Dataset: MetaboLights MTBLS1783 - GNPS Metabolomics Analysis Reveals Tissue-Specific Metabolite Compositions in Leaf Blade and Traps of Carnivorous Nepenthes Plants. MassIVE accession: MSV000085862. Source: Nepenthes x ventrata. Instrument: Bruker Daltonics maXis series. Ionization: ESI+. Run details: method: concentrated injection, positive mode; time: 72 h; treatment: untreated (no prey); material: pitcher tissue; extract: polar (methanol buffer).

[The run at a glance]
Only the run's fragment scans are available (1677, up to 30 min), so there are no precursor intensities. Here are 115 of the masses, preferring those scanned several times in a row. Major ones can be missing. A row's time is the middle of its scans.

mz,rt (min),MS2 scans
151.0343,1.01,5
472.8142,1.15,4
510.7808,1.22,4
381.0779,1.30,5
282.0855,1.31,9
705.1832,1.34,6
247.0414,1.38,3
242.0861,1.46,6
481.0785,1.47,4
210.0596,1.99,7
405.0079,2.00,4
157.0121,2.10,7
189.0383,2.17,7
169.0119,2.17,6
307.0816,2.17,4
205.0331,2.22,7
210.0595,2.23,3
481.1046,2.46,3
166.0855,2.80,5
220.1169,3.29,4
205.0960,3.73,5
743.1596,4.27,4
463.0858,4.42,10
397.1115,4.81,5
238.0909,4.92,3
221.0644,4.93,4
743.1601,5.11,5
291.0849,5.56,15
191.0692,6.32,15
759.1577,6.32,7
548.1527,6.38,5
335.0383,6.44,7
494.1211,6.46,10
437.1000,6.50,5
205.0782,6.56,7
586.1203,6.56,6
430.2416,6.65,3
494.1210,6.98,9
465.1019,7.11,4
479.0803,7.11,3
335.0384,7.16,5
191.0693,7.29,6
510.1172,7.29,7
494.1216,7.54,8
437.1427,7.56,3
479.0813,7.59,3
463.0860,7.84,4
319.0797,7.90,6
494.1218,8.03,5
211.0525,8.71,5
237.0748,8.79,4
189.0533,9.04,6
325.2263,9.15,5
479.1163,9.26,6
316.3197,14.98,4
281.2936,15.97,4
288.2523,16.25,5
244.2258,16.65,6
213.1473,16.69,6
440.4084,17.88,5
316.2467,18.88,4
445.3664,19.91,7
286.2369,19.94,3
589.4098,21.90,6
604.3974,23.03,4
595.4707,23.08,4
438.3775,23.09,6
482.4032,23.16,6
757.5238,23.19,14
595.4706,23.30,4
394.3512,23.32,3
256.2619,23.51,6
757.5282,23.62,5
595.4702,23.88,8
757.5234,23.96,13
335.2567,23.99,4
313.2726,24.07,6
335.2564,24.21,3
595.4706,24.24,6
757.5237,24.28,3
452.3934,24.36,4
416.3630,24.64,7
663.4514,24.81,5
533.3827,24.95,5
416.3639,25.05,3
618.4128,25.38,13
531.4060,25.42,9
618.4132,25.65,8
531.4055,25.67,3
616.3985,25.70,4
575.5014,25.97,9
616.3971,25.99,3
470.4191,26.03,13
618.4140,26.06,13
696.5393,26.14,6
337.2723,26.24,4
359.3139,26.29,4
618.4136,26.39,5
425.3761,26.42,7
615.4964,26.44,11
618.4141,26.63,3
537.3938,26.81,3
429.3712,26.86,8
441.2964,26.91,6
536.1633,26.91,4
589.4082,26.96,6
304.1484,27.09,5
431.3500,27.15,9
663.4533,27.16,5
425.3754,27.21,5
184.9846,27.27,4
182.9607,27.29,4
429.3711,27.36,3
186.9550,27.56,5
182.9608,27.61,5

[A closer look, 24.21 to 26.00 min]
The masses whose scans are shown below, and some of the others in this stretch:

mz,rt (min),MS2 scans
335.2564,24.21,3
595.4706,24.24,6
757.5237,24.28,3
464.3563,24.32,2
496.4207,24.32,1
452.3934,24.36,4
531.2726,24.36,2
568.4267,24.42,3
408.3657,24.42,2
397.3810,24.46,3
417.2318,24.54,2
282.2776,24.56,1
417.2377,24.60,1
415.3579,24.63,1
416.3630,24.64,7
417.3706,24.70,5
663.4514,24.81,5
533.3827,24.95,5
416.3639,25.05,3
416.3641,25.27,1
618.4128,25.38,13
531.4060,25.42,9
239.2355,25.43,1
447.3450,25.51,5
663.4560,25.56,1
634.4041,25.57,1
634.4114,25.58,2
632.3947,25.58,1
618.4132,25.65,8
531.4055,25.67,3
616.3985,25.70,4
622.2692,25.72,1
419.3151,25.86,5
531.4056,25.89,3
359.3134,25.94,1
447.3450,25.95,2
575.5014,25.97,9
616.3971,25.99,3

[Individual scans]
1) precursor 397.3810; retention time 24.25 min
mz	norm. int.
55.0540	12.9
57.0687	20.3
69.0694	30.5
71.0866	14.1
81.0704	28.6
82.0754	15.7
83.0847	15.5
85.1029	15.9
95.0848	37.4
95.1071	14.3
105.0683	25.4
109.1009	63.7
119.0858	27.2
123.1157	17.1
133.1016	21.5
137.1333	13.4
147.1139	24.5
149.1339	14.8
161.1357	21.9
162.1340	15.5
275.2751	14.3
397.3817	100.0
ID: The ion is C29H49+.

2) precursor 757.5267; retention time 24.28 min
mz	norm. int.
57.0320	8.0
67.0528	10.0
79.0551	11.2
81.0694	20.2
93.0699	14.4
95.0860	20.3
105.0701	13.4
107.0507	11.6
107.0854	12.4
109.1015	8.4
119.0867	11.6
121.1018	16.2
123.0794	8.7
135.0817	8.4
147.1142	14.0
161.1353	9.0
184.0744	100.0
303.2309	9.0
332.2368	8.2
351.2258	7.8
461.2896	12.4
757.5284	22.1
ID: By mass alone: 121.1018 C9H13+, 109.1015 C8H13+, 107.0854 C8H11+, 105.0701 C8H9+, 95.0860 C7H11+, 93.0699 C7H9+, 81.0694 C6H9+.

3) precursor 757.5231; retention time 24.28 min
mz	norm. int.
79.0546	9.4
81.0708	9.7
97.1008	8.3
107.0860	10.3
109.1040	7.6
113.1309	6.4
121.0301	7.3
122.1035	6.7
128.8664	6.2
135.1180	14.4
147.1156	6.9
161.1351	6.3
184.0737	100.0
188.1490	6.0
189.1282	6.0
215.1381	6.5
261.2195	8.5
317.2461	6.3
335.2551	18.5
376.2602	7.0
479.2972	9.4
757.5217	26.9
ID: By mass alone: 147.1156 C11H15+, 107.0860 C8H11+, 97.1008 C7H13+, 79.0546 C6H7+.

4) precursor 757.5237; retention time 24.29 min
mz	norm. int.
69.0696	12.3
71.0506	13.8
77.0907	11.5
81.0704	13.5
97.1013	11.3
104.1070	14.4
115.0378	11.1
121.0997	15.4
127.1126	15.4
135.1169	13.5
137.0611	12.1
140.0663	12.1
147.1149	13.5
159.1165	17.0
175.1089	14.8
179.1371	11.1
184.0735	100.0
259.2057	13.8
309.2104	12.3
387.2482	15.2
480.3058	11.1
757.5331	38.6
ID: By mass alone: 159.1165 C12H15+, 135.1169 C10H15+, 115.0378 C5H7O3+, 104.1070 C5H14NO+, 97.1013 C7H13+, 81.0704 C6H9+, 69.0696 C5H9+.

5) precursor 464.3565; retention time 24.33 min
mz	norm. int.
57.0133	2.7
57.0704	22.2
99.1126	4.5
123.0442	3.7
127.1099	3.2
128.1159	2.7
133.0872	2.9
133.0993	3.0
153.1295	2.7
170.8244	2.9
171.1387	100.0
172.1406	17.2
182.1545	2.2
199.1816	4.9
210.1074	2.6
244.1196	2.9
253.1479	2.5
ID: The ion is C24H50NO7+. A better scan would help confirm this.

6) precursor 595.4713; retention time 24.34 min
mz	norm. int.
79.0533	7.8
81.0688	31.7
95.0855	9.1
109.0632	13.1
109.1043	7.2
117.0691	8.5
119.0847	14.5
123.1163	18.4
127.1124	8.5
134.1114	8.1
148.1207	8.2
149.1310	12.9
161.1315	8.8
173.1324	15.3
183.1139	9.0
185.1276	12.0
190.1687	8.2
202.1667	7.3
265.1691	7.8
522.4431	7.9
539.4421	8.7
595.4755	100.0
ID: By mass alone: 173.1324 C13H17+, 161.1315 C12H17+, 127.1124 C8H15O+, 123.1163 C9H15+, 119.0847 C9H11+, 117.0691 C9H9+, 95.0855 C7H11+, 81.0688 C6H9+, 79.0533 C6H7+.

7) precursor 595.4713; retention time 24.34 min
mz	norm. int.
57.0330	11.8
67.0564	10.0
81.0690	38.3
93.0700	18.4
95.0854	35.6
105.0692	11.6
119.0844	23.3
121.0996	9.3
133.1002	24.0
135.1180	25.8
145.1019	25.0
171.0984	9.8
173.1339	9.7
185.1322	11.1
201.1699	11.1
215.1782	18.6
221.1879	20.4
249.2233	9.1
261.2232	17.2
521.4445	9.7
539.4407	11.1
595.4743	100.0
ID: Tentative composition C39H63O4+.

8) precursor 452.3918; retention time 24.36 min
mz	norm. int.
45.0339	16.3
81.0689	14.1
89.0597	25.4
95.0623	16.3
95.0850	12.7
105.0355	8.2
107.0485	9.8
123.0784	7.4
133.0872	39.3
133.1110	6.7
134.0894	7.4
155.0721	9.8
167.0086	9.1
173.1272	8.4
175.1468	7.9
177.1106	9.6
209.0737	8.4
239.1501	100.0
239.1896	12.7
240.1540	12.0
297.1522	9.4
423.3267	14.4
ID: Tentative composition C24H54NO6+.

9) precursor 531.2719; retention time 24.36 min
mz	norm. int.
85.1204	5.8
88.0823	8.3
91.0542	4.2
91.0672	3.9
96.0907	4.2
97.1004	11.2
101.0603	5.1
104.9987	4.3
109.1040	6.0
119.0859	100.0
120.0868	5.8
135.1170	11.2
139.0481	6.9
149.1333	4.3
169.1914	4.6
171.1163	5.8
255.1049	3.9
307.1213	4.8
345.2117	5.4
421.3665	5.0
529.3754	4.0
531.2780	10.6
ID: By mass alone: 171.1163 C13H15+, 135.1170 C10H15+, 119.0859 C9H11+, 101.0603 C5H9O2+, 97.1004 C7H13+.

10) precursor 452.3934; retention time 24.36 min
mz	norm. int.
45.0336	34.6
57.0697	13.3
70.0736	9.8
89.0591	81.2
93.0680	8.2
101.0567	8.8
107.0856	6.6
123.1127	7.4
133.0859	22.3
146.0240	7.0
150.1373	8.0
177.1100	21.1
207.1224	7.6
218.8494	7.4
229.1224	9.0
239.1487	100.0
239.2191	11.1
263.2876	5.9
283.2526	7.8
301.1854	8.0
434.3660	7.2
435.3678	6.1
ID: Tentative composition C24H54NO6+. A better scan would help confirm this. Confidence 0.73.
Fragment ions: 435.3678 C24H51O6+ (loss of NH3); 239.1487 C10H23O6+; 207.1224 C9H19O5+; 107.0856 C8H11+; 57.0697 C4H9+; 45.0336 C2H5O+
Possible structures for C24H50O6 [M+NH4]+ (probability): 0.27 CCCCCCCCCCCCCCOCCOCCOCCOCCOCCO; 0.06 CCCCCCCCOCCOCCOCCOCCOCCOCCCCCC; 0.67 other

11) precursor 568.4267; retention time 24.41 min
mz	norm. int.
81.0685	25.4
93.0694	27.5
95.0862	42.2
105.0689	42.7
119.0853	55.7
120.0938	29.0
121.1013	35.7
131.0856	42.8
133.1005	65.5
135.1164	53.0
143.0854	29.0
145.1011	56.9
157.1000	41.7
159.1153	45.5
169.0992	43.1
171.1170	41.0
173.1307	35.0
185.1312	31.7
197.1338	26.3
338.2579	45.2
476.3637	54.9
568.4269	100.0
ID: By mass alone: 171.1170 C13H15+, 157.1000 C12H13+, 145.1011 C11H13+, 143.0854 C11H11+, 135.1164 C10H15+, 133.1005 C10H13+, 131.0856 C10H11+, 121.1013 C9H13+, 119.0853 C9H11+, 105.0689 C8H9+, 95.0862 C7H11+, 93.0694 C7H9+.

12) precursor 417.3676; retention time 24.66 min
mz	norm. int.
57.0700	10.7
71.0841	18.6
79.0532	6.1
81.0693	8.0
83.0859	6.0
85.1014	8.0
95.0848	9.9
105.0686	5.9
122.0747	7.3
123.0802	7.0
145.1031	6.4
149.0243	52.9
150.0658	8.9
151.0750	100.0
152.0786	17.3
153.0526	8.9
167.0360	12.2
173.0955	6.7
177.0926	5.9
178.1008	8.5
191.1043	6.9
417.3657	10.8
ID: By mass alone: 95.0848 C7H11+, 85.1014 C6H13+, 83.0859 C6H11+, 81.0693 C6H9+, 79.0532 C6H7+, 57.0700 C4H9+.

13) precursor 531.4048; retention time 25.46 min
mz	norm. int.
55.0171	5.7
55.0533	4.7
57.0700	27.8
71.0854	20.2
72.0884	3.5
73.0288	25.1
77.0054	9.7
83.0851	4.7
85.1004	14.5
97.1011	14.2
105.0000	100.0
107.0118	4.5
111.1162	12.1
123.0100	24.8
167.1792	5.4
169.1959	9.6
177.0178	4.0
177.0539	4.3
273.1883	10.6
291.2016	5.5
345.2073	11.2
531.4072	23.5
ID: [M+H]+ of C30H58O5S; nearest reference CCCCCCCCCCCCOC(=O)CCSCCC(=O)OCCCCCCC(O)CCCCC, or a close isomer. Chain, branch and double-bond positions are not determined. Class: Organic acids and derivatives / Carboxylic acids and derivatives.
Fragment ions: 531.4072 C30H59O5S+ precursor; 345.2073 C18H33O4S+; 273.1883 C15H29O2S+; 167.1792 C12H23+; 123.0100 C3H7O3S+; 111.1162 C8H15+; 105.0000 C3H5O2S+; 97.1011 C7H13+; 85.1004 C6H13+; 83.0851 C6H11+; 77.0054 C2H5OS+; 73.0288 C3H5O2+; 71.0854 C5H11+

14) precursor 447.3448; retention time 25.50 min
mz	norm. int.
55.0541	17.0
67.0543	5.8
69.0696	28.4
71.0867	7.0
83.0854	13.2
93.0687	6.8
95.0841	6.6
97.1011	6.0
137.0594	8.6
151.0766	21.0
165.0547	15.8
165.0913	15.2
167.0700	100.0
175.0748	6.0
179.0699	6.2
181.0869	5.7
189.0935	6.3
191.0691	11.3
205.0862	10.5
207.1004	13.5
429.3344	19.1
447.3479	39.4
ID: The ion is C28H47O4+. Confidence 0.91.
Fragment ions: 447.3479 C28H47O4+ precursor; 429.3344 C28H45O3+ (loss of H2O); 207.1004 C12H15O3+; 205.0862 C12H13O3+; 191.0691 C11H11O3+; 179.0699 C10H11O3+; 175.0748 C11H11O2+; 167.0700 C9H11O3+; 165.0913 C10H13O2+; 165.0547 C9H9O3+; 137.0594 C8H9O2+; 97.1011 C7H13+; 83.0854 C6H11+; 69.0696 C5H9+; 67.0543 C5H7+; 55.0541 C4H7+

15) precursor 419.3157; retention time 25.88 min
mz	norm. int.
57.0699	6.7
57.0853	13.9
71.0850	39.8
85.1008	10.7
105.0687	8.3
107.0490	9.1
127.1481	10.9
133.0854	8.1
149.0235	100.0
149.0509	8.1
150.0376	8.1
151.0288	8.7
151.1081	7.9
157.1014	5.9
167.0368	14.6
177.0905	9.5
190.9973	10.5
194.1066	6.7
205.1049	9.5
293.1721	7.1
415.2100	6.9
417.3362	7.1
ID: Tentative composition C26H43O4+. Confidence 0.86. Likely class: Benzene and substituted derivatives.
Fragment ions: 177.0905 C11H13O2+; 157.1014 C12H13+; 149.0235 C8H5O3+; 127.1481 C9H19+; 107.0490 C7H7O+; 85.1008 C6H13+; 71.0850 C5H11+; 57.0699 C4H9+
Possible structures for C26H42O4 [M+H]+ (probability): 0.07 Diisononyl phthalate, CC(C)CCCCCCOC(=O)c1ccccc1C(=O)OCCCCCCC(C)C; 0.04 bis(2,6-dimethylheptyl) benzene-1,2-dicarboxylate, CC(C)CCCC(C)COC(=O)c1ccccc1C(=O)OCC(C)CCCC(C)C; 0.04 bis(4,5-dimethylheptyl) benzene-1,2-dicarboxylate, CCC(C)C(C)CCCOC(=O)c1ccccc1C(=O)OCCCC(C)C(C)CC; 0.85 other

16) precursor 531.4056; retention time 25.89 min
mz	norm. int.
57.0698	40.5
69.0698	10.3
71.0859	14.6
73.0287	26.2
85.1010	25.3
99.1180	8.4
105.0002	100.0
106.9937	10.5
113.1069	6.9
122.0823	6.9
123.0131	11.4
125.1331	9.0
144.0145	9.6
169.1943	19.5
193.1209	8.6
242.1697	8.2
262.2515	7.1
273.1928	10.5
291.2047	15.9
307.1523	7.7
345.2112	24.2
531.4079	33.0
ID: Likely CCCCCCCCCCCCOC(=O)CCSCCC(=O)OCCCCCCC(O)CCCCC or a close isomer (C30H58O5S, [M+H]+). Confidence 0.80. Likely class: Carboxylic acids and derivatives.
Fragment ions: 531.4079 C30H59O5S+ precursor; 193.1209 C12H17O2+; 169.1943 C12H25+; 125.1331 C9H17+; 105.0002 C3H5O2S+; 85.1010 C6H13+; 73.0287 C3H5O2+; 71.0859 C5H11+; 69.0698 C5H9+; 57.0698 C4H9+

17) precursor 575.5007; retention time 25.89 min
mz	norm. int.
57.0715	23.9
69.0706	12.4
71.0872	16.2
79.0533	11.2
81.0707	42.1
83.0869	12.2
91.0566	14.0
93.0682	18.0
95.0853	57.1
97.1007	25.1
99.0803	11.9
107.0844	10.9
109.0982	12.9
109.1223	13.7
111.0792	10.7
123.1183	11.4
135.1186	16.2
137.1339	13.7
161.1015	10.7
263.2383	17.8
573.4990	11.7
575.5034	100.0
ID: The ion is C37H67O4+.

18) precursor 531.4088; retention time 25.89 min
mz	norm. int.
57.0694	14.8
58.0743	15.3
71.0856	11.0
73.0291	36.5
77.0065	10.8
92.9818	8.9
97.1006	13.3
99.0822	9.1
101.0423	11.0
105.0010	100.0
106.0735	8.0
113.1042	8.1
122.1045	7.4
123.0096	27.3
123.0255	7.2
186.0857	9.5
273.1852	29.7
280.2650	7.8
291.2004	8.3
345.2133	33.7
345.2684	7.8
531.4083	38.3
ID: C30H59O5S+; most likely C30H58O5S as [M+H]+. No structure assigned. A better scan would help confirm this. Confidence 0.85.
Fragment ions: 531.4083 C30H59O5S+ precursor; 273.1852 C18H25O2+; 123.0255 C7H7S+; 105.0010 C3H5O2S+; 101.0423 C5H9S+; 97.1006 C7H13+; 73.0291 C3H5O2+; 71.0856 C5H11+; 57.0694 C4H9+
Possible structures for C30H58O5S [M+H]+ (probability): 0.19 Didodecyl 3,3'-sulphinylbispropionate, CCCCCCCCCCCCOC(=O)CC[S+]([O-])CCC(=O)OCCCCCCCCCCCC; 0.15 CCCCCCCCCCCCOC(=O)CCSCCC(=O)OCCCCCCC(O)CCCCC; 0.05 CCCCCCCCCCCCOC(=O)CCSCC(O)C(=O)OCCCCCCCCCCCC; 0.61 other

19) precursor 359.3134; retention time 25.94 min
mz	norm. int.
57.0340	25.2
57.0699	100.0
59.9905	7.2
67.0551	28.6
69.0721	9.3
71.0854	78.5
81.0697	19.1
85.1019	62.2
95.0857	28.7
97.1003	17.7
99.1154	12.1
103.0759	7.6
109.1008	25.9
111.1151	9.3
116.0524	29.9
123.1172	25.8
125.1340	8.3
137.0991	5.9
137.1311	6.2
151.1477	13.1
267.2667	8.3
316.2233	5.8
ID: C21H42O4, [M+H]+: MG 18:0 or an isomer (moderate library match). The spectrum gives chain length, not branching or attachment site. Belongs to monoacylglycerol.
Fragment ions: 123.1172 C9H15+; 109.1008 C8H13+; 97.1003 C7H13+; 95.0857 C7H11+; 85.1019 C6H13+; 81.0697 C6H9+; 71.0854 C5H11+; 67.0551 C5H7+; 57.0699 C4H9+; 57.0340 C3H5O+

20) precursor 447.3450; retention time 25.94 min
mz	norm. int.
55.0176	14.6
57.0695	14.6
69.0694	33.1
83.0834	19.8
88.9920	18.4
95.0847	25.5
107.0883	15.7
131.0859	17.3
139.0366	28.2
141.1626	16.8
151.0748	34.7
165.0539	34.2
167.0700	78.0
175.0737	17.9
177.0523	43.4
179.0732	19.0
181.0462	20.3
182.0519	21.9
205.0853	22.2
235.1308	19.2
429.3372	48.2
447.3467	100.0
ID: The ion is C28H47O4+.

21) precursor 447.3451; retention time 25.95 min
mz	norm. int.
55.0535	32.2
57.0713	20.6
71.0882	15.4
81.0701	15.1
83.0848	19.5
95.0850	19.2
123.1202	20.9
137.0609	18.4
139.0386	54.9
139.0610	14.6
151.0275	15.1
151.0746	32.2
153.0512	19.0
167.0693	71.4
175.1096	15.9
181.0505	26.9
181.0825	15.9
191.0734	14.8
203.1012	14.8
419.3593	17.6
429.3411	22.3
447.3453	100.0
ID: The ion is C28H47O4+.

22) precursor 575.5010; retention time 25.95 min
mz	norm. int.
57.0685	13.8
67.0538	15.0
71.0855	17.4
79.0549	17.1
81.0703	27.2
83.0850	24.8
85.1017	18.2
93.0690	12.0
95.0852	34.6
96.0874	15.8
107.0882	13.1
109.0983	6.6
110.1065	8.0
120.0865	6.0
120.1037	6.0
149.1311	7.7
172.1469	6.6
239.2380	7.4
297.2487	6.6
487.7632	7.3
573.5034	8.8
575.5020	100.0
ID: The ion is C37H67O4+.

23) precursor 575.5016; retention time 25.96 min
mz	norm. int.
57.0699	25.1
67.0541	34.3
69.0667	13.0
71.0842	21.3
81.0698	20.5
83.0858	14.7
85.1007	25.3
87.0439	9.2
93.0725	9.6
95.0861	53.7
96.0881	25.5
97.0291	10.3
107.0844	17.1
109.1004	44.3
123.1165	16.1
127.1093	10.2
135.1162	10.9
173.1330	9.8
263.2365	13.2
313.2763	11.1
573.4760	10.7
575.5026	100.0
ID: The ion is C37H67O4+. A better scan would help confirm this. Confidence 0.91.
Fragment ions: 575.5026 C37H67O4+ precursor; 263.2365 C18H31O+; 173.1330 C13H17+; 135.1162 C10H15+; 123.1165 C9H15+; 109.1004 C8H13+; 107.0844 C8H11+; 97.0291 C5H5O2+; 95.0861 C7H11+; 87.0439 C4H7O2+; 85.1007 C6H13+; 83.0858 C6H11+; 81.0698 C6H9+; 67.0541 C5H7+; 57.0699 C4H9+

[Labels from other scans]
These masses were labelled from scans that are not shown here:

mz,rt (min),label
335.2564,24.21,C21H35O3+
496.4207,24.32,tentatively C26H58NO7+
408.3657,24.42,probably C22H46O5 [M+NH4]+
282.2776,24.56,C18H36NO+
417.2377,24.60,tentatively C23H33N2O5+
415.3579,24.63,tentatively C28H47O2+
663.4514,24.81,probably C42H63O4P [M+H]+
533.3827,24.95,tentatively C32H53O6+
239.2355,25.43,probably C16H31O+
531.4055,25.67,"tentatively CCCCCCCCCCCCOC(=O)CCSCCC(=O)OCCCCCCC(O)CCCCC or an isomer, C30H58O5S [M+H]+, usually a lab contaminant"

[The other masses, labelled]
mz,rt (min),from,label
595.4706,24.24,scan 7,tentatively C39H63O4+
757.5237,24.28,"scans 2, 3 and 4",unassigned
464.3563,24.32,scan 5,probably C24H50NO7+
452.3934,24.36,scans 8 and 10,tentatively C24H54NO6+
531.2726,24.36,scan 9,unassigned
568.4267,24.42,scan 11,unassigned
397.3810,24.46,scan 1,probably C29H49+
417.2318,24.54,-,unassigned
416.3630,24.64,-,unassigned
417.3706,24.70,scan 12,unassigned
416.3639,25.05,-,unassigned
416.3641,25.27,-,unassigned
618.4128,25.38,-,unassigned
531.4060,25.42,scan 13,"tentatively CCCCCCCCCCCCOC(=O)CCSCCC(=O)OCCCCCCC(O)CCCCC or an isomer, C30H58O5S [M+H]+, usually a lab contaminant"
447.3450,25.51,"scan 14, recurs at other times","C28H47O4+ (perhaps background, or a peak's tail)"
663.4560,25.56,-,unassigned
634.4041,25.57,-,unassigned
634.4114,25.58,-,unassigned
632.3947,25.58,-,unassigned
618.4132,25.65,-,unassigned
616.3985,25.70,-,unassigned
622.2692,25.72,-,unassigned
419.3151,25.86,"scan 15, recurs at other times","tentatively C26H43O4+ (perhaps background, or a peak's tail)"
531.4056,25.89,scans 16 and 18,"likely CCCCCCCCCCCCOC(=O)CCSCCC(=O)OCCCCCCC(O)CCCCC or an isomer, C30H58O5S [M+H]+, usually a lab contaminant"
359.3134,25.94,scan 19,"tentatively MG 18:0 or an isomer, C21H42O4 [M+H]+"
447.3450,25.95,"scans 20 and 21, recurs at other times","probably C28H47O4+ (perhaps background, or a peak's tail)"
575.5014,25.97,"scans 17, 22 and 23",probably C37H67O4+
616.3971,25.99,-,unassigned